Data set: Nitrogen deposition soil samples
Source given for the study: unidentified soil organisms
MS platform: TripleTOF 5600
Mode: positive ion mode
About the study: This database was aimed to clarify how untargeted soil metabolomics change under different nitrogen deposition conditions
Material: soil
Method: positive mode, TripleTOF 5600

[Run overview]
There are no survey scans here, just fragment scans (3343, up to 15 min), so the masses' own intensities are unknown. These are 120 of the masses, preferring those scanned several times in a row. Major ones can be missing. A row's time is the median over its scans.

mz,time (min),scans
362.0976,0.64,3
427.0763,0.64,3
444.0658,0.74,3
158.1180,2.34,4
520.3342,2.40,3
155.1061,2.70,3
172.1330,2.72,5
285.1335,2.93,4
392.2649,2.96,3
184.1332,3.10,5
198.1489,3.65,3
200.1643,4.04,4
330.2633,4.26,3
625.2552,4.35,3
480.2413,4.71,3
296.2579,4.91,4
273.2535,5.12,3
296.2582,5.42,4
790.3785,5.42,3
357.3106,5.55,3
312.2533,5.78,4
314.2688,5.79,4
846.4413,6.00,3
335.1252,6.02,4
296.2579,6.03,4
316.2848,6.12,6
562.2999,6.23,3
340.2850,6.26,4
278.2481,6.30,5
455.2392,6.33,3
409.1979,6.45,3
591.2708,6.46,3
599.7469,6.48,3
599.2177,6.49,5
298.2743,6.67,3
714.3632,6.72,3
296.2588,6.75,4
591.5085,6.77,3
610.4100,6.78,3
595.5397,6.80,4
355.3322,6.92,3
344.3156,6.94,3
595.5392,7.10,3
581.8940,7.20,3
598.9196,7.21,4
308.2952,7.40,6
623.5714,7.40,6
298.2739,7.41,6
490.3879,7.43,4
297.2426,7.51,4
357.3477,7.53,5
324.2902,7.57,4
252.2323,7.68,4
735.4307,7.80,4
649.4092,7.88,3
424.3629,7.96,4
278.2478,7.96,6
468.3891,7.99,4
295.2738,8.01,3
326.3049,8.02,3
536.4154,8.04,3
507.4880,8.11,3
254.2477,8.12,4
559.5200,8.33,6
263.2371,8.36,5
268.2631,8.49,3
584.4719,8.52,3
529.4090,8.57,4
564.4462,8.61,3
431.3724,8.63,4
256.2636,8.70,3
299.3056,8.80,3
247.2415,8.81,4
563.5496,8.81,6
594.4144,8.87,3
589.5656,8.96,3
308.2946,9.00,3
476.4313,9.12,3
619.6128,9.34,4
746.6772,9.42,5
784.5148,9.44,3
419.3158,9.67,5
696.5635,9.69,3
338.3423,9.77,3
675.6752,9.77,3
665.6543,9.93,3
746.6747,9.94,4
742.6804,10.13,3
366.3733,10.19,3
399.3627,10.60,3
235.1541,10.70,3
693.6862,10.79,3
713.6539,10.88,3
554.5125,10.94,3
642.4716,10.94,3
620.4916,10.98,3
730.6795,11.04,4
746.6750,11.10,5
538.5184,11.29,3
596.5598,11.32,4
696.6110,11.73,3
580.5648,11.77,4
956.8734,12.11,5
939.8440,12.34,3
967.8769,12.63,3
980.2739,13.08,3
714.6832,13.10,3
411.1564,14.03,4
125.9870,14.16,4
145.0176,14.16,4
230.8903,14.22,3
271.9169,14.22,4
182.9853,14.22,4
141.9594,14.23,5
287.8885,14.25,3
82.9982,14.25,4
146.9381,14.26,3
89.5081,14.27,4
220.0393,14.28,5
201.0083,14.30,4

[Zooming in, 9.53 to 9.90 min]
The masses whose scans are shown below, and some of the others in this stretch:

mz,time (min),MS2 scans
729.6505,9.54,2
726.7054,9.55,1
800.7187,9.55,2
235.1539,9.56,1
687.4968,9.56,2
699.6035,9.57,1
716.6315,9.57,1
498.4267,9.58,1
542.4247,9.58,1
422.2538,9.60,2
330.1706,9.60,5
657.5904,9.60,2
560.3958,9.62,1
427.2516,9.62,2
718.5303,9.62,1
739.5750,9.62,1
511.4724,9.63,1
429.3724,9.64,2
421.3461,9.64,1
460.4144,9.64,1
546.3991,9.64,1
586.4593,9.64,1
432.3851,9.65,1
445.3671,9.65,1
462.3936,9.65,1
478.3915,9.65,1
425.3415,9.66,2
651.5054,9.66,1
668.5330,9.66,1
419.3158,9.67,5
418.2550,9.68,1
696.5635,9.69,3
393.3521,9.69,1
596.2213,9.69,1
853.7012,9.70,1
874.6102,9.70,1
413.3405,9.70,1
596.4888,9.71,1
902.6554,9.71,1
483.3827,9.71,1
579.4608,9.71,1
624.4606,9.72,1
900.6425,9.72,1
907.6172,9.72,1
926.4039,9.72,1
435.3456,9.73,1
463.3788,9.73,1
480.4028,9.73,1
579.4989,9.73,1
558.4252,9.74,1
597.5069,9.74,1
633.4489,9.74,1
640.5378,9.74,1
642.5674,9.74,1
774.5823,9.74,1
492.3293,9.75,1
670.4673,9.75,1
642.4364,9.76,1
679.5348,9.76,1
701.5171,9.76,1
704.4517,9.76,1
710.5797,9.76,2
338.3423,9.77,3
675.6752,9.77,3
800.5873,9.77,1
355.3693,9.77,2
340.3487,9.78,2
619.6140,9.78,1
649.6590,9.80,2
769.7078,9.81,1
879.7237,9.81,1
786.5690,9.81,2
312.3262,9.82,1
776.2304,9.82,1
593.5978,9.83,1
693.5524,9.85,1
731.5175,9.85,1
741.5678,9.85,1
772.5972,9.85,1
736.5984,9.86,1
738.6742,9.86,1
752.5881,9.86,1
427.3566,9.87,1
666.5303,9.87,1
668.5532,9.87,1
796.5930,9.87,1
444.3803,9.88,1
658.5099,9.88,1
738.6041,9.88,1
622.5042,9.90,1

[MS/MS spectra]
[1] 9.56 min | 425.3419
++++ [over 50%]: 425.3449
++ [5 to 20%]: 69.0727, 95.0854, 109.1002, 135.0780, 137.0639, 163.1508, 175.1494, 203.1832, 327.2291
Best ion formula, uncertain: C29H45O2+.

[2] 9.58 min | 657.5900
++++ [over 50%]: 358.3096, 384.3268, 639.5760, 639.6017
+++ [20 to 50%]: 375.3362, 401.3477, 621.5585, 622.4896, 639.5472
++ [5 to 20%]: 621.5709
Mass differences fit 2 H2O to 621.5709. No confident formula. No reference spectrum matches.

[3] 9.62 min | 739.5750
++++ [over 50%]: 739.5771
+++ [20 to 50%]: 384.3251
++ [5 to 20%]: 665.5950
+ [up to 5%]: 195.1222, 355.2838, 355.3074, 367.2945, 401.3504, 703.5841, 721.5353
Likely formula C44H80N2O4 ([M+K]+, ion C44H80KN2O4+). This ion alone may not settle the call.
Peaks: 739.5771 C44H80KN2O4+ (precursor); 665.5950 C44H77N2O2+; 384.3251 C26H42NO+; 367.2945 C21H39N2O3+; 355.2838 C21H39O4+

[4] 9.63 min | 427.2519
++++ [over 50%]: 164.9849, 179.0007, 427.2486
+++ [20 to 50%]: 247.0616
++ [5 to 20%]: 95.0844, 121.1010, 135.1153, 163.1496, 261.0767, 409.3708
Small ions: 121.1010 C9H13+. No confident formula. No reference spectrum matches.

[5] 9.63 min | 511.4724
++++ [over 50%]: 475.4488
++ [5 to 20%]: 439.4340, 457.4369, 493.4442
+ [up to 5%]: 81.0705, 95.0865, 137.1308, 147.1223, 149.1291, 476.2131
Candidate ion formulas, none certain: C32H63O4+ 0.46. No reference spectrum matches.

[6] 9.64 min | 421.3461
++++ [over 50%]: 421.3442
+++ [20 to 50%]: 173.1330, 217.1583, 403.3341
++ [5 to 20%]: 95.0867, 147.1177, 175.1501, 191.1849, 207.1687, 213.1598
Best ion formula, uncertain: C30H45O+.
Peaks: 421.3442 C30H45O+ (precursor); 403.3341 C30H43+ (H2O lost); 217.1583 C15H21O+; 173.1330 C13H17+; 147.1177 C11H15+; 95.0867 C7H11+

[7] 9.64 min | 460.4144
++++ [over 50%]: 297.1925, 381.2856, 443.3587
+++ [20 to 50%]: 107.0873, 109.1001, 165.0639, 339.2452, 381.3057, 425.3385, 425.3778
Best ion formula, uncertain: C30H54NO2+. Some main peaks are unassigned, so the spectrum may be mixed.

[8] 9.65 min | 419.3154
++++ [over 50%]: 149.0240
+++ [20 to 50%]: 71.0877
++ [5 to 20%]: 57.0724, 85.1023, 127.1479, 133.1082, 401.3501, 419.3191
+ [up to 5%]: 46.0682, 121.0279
Tentatively Diisononyl phthalate, CC(C)CCCCCCOC(=O)c1ccccc1C(=O)OCCCCCCC(C)C or a related isomer (C26H42O4, [M+H]+). Class: Benzene and substituted derivatives. A better scan would help confirm this.
Peaks: 419.3191 C26H43O4+ (precursor); 149.0240 C8H5O3+; 127.1479 C9H19+; 121.0279 C7H5O2+; 85.1023 C6H13+

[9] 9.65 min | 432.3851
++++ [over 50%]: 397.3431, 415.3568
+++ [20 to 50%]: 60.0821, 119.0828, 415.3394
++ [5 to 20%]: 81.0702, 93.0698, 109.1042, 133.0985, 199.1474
Likely formula C28H46O2 ([M+NH4]+, ion C28H50NO2+).

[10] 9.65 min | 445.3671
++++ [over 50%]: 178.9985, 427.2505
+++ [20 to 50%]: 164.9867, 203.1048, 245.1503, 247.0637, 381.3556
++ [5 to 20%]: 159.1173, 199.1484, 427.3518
Best ion formula, uncertain: C29H49O3+. A better scan would help confirm this. Some main peaks are unassigned, so the spectrum may be mixed.

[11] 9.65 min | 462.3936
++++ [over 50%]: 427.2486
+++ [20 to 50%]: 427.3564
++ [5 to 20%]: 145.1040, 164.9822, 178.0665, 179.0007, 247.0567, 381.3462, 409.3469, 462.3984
Best ion formula, uncertain: C29H52NO3+. This ion alone may not settle the call. Some main peaks are unassigned, so the spectrum may be mixed.

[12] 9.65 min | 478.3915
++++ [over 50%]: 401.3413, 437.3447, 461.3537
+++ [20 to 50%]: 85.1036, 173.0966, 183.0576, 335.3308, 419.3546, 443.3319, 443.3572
No confident formula. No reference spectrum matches.

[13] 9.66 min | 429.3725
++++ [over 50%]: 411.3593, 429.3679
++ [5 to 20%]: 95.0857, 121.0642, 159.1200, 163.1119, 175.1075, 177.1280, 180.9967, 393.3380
Small ions: 95.0857 C7H11+. No confident formula. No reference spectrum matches.

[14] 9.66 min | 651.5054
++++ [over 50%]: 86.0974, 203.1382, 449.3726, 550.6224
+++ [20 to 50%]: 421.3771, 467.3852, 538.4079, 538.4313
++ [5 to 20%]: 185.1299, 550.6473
Best ion formula, uncertain: C36H67N4O6+.
Peaks: 538.4313 C31H58N2O5+•; 538.4079 C31H56NO6+ (C5H11N3 lost); 467.3852 C27H51N2O4+ (C9H16N2O2 lost); 203.1382 C9H19N2O3+; 185.1299 C9H17N2O2+; 86.0974 C5H12N+

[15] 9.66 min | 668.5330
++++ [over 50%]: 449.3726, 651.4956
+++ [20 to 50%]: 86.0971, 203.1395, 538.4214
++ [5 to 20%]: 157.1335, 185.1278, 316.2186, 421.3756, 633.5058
Likely formula C36H66N4O6 ([M+NH4]+, ion C36H70N5O6+). Class: Peptidomimetics.
Peaks: 538.4214 C30H56N3O5+ (C6H14N2O lost); 421.3756 C21H49N4O4+; 316.2186 C24H28+•; 203.1395 C9H19N2O3+; 185.1278 C9H17N2O2+; 157.1335 C8H17N2O+; 86.0971 C5H12N+

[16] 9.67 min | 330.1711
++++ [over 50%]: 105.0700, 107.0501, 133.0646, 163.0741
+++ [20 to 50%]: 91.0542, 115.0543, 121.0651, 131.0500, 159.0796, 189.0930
Formula C19H20O4, ion [M+NH4]+. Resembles 2,2`-{Methylenebis[(4,1-phenylene)oxymethylene]}bis(oxirane) (c1cc(OCC2CO2)ccc1Cc1ccc(OCC2CO2)cc1) but not peak for peak; possibly an isomer.
Peaks: 159.0796 C11H11O+ (C8H13NO3 lost); 133.0646 C9H9O+ (C10H15NO3 lost); 121.0651 C8H9O+; 115.0543 C9H7+; 107.0501 C7H7O+; 91.0542 C7H7+

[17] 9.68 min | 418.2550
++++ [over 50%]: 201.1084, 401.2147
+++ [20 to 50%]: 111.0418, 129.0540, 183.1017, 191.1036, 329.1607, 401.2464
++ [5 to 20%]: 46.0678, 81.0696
Small ions: 81.0696 C6H9+. No confident formula. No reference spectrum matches.

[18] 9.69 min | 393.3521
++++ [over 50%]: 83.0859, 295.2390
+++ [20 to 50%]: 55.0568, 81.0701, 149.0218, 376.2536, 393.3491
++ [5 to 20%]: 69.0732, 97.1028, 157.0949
Best ion formula, uncertain: C29H45+.

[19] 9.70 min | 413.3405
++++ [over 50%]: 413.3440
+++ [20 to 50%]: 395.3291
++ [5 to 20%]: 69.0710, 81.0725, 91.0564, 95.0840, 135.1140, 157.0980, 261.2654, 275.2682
Likely formula C28H44O2 ([M+H]+, ion C28H45O2+).

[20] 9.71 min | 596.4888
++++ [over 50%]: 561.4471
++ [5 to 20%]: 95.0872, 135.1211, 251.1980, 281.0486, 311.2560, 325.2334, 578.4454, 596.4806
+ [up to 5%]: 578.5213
Best ion formula, uncertain: C35H66NO6+. This ion alone may not settle the call.

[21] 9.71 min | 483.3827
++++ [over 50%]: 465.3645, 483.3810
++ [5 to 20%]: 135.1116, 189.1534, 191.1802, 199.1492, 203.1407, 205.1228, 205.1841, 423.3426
Likely formula C32H50O3 ([M+H]+, ion C32H51O3+).

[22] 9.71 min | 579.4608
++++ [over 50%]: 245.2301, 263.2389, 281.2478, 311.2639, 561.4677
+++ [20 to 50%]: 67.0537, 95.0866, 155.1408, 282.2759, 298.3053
The ion is C35H63O6+.

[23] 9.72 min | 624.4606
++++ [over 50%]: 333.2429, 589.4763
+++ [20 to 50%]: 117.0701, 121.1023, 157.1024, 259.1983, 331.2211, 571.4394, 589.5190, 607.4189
Best ion formula, uncertain: C39H62NO5+. A better scan would help confirm this.

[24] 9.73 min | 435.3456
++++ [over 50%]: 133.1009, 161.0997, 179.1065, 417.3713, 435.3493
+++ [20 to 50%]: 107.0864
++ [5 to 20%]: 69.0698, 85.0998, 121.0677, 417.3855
Likely formula C27H46O4 ([M+H]+, ion C27H47O4+).
Structure candidates for C27H46O4 [M+H]+, most likely first: 22% 3-O-palmitoylloliolide, CCCCCCCCCCCCCCCC(=O)OC1CC(C)(C)C2=CC(=O)OC2(C)C1; 78% something else
Peaks: 435.3493 C27H47O4+ (precursor); 179.1065 C11H15O2+; 133.1009 C10H13+; 107.0864 C8H11+; 69.0698 C5H9+

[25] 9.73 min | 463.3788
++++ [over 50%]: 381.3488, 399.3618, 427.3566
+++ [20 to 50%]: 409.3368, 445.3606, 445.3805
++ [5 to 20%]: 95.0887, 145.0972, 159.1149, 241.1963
The ion is C29H51O4+.

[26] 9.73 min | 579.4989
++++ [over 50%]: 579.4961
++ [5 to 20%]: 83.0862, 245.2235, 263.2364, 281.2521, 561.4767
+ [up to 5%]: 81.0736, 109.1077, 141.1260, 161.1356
The ion is C36H67O5+.

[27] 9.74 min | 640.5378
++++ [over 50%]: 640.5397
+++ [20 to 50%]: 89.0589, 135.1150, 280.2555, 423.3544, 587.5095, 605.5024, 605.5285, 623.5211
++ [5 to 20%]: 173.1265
Mass differences fit H2O + NH3 to 605.5024. Small ions: 89.0589 C4H9O2+. Commonly read as 89.0589 (polyethylene glycol unit), though other structures fit. No confident formula. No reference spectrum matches.

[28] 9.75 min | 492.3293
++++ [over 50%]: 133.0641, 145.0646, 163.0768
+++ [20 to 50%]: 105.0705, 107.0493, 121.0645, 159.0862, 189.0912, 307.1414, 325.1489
Small ions: 105.0705 C8H9+. No confident formula. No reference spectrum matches.

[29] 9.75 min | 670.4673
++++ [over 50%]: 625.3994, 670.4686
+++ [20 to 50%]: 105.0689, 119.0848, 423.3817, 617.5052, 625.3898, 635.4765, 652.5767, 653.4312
No confident formula. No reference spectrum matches.

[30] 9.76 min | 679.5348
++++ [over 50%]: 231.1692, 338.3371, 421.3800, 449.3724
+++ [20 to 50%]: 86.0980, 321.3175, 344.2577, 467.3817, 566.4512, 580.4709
Likely formula C38H70N4O6 ([M+H]+, ion C38H71N4O6+).
Peaks: 580.4709 C33H62N3O5+ (C5H9NO lost); 566.4512 C32H60N3O5+ (C6H11NO lost); 421.3800 C26H49N2O2+; 344.2577 C22H34NO2+; 321.3175 C22H41O+; 231.1692 C11H23N2O3+

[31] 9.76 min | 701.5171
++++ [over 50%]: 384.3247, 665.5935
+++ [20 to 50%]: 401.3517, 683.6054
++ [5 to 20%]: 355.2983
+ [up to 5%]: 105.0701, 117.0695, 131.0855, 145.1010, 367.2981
Appears at about the same time as scan 30, and together they fit one molecule, C38H70N4O6, as [M+H]+ there and [M+Na]+ here. So this ion is probably C38H70N4NaO6+.

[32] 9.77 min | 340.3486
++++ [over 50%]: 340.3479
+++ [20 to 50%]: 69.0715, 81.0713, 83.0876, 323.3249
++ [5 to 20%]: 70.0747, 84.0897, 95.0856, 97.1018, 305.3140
Best ion formula, uncertain: C22H44NO+. What was isolated is the M+2 isotope of that ion.

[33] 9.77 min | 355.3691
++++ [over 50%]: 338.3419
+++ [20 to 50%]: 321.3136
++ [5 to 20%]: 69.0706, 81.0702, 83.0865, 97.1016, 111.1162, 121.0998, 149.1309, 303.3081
Best ion formula, uncertain: C22H47N2O+.
Peaks: 338.3419 C22H44NO+ (NH3 lost); 111.1162 C8H15+; 97.1016 C7H13+; 83.0865 C6H11+; 81.0702 C6H9+; 69.0706 C5H9+

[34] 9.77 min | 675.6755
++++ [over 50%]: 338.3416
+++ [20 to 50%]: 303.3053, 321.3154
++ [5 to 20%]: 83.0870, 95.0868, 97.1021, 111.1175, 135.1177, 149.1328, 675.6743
The ion is C44H87N2O2+.
Peaks: 675.6743 C44H87N2O2+ (precursor); 338.3416 C22H44NO+; 321.3154 C22H41O+; 303.3053 C22H39+; 149.1328 C11H17+; 135.1177 C10H15+; 111.1175 C8H15+; 97.1021 C7H13+

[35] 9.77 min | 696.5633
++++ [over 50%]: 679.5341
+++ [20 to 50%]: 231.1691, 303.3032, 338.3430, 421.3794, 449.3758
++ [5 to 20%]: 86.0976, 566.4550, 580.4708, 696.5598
Appears at about the same time as scan 30, and the two masses fit one molecule, C38H70N4O6, as [M+H]+ there and [M+NH4]+ here. The ion is then C38H74N5O6+.
Peaks: 696.5598 C38H74N5O6+ (precursor); 679.5341 C38H71N4O6+ (NH3 lost); 580.4708 C33H62N3O5+ (C5H12N2O lost); 449.3758 C27H49N2O3+; 421.3794 C26H49N2O2+; 338.3430 C22H44NO+; 303.3032 C22H39+; 86.0976 C5H12N+

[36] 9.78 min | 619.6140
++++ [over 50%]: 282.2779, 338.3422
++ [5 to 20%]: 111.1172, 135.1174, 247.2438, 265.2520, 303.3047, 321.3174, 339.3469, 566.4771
Likely formula C40H78N2O2 ([M+H]+, ion C40H79N2O2+).
Peaks: 338.3422 C22H44NO+; 321.3174 C22H41O+; 303.3047 C22H39+; 282.2779 C18H36NO+; 265.2520 C18H33O+; 247.2438 C18H31+; 135.1174 C10H15+; 111.1172 C8H15+

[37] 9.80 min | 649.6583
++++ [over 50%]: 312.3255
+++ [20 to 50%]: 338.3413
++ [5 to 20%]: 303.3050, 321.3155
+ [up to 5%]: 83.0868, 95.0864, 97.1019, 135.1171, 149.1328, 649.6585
Best ion formula, uncertain: C42H85N2O2+.
Peaks: 649.6585 C42H85N2O2+ (precursor); 338.3413 C22H44NO+; 321.3155 C22H41O+; 312.3255 C20H42NO+; 303.3050 C22H39+

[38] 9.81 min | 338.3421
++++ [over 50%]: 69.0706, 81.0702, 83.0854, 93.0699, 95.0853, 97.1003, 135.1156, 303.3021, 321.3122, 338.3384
Candidate ion formulas, none certain: C22H44NO+ 0.90. The first would be C22H43NO as [M+H]+. If C22H44NO+: fragments: 97.1003 C7H13+, 95.0853 C7H11+, 93.0699 C7H9+, 83.0854 C6H11+, 81.0702 C6H9+, 69.0706 C5H9+. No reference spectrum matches.

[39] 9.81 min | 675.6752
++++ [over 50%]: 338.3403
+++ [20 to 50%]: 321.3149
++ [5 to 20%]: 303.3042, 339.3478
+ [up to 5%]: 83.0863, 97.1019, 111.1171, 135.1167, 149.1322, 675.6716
The ion is C44H87N2O2+. Class: Fatty Acyls.
Peaks: 675.6716 C44H87N2O2+ (precursor); 338.3403 C22H44NO+; 321.3149 C22H41O+; 303.3042 C22H39+; 135.1167 C10H15+; 97.1019 C7H13+; 83.0863 C6H11+

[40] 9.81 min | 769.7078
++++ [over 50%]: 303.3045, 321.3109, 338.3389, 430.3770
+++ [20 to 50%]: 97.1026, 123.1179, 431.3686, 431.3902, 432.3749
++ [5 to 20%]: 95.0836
Small ions: 123.1179 C9H15+. No confident formula. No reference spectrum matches.

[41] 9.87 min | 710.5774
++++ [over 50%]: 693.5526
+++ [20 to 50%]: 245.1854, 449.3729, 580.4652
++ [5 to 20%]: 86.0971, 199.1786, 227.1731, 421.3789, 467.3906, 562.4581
Best ion formula, uncertain: C39H76N5O6+.
Peaks: 693.5526 C39H73N4O6+ (NH3 lost); 580.4652 C33H62N3O5+ (C6H14N2O lost); 421.3789 C26H49N2O2+; 245.1854 C12H25N2O3+; 86.0971 C5H12N+

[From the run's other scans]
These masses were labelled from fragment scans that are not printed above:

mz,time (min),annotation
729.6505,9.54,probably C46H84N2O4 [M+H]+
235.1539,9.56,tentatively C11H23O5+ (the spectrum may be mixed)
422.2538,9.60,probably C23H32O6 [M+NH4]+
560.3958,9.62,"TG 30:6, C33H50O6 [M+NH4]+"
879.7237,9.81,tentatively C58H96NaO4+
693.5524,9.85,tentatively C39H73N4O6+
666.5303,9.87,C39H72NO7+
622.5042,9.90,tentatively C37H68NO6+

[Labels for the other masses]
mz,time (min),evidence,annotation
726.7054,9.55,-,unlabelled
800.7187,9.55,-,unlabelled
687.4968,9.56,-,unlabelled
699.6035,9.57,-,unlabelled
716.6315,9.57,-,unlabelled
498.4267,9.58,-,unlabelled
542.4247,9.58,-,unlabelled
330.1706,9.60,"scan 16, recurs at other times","tentatively 2,2`-{Methylenebis[(4,1-phenylene)oxymethylene]}bis(oxirane) or an isomer, C19H20O4 [M+NH4]+, usually a lab contaminant (perhaps background, or a peak's tail)"
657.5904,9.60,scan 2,unlabelled
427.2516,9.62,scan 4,unlabelled
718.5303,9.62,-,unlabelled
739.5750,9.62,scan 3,probably C44H80N2O4 [M+K]+
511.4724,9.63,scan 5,unlabelled
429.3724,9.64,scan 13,unlabelled
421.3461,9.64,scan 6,tentatively C30H45O+
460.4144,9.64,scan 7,tentatively C30H54NO2+ (the spectrum may be mixed)
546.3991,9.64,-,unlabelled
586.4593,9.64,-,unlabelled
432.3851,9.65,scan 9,probably C28H46O2 [M+NH4]+
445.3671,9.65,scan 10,tentatively C29H49O3+ (the spectrum may be mixed)
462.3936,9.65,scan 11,tentatively C29H52NO3+ (the spectrum may be mixed)
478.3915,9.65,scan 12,unlabelled
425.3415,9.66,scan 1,tentatively C29H45O2+
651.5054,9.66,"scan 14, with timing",probably [M+H]+ of the molecule that gives 668.5330 (C36H66N4O6)
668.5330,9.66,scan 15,probably C36H66N4O6 [M+NH4]+
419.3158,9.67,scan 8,"tentatively Diisononyl phthalate or an isomer, C26H42O4 [M+H]+, usually a lab contaminant"
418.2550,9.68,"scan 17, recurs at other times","unlabelled (perhaps background, or a peak's tail)"
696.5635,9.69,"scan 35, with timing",probably [M+NH4]+ of the molecule that gives 679.5348 (C38H70N4O6)
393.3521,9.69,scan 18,tentatively C29H45+
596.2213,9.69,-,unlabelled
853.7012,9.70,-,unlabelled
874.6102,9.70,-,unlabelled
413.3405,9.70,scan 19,probably C28H44O2 [M+H]+
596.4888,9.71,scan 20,tentatively C35H66NO6+
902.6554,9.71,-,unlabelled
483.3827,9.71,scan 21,probably C32H50O3 [M+H]+
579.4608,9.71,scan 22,probably C35H63O6+
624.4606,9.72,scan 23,tentatively C39H62NO5+
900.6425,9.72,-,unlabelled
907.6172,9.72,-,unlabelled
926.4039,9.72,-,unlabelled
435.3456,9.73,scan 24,probably C27H46O4 [M+H]+
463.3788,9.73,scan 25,probably C29H51O4+
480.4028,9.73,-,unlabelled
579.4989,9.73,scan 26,probably C36H67O5+
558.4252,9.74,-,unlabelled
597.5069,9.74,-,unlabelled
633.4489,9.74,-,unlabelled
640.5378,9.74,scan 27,unlabelled
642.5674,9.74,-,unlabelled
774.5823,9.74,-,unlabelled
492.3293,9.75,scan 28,unlabelled
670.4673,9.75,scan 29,unlabelled
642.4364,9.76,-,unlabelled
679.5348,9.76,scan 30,probably C38H70N4O6 [M+H]+
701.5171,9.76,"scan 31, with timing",probably [M+Na]+ of the molecule that gives 679.5348 (C38H70N4O6)
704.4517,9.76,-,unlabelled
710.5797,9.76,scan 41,tentatively C39H76N5O6+
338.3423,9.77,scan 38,unlabelled
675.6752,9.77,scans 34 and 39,C44H87N2O2+
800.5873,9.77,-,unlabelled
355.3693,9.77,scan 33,tentatively C22H47N2O+
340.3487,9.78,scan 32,perhaps an isotope peak of C22H44NO+
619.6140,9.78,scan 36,probably C40H78N2O2 [M+H]+
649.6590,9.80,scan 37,tentatively C42H85N2O2+
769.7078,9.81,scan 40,unlabelled
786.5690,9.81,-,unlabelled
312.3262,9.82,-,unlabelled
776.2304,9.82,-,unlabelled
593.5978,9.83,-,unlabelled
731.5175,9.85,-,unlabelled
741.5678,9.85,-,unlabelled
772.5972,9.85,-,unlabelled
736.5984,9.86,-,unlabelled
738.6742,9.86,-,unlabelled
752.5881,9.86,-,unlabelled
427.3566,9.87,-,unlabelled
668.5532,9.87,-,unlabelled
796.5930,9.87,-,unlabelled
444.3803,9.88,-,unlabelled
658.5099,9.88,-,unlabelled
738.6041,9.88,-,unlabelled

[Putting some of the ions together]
- At 9.66 min, 2 masses probably come from one molecule, C36H66N4O6: 668.5330 [M+NH4]+ and 651.5054 [M+H]+.
- At 9.76 min, 3 masses probably come from one molecule, C38H70N4O6: 679.5348 [M+H]+, 701.5171 [M+Na]+ and 696.5635 [M+NH4]+.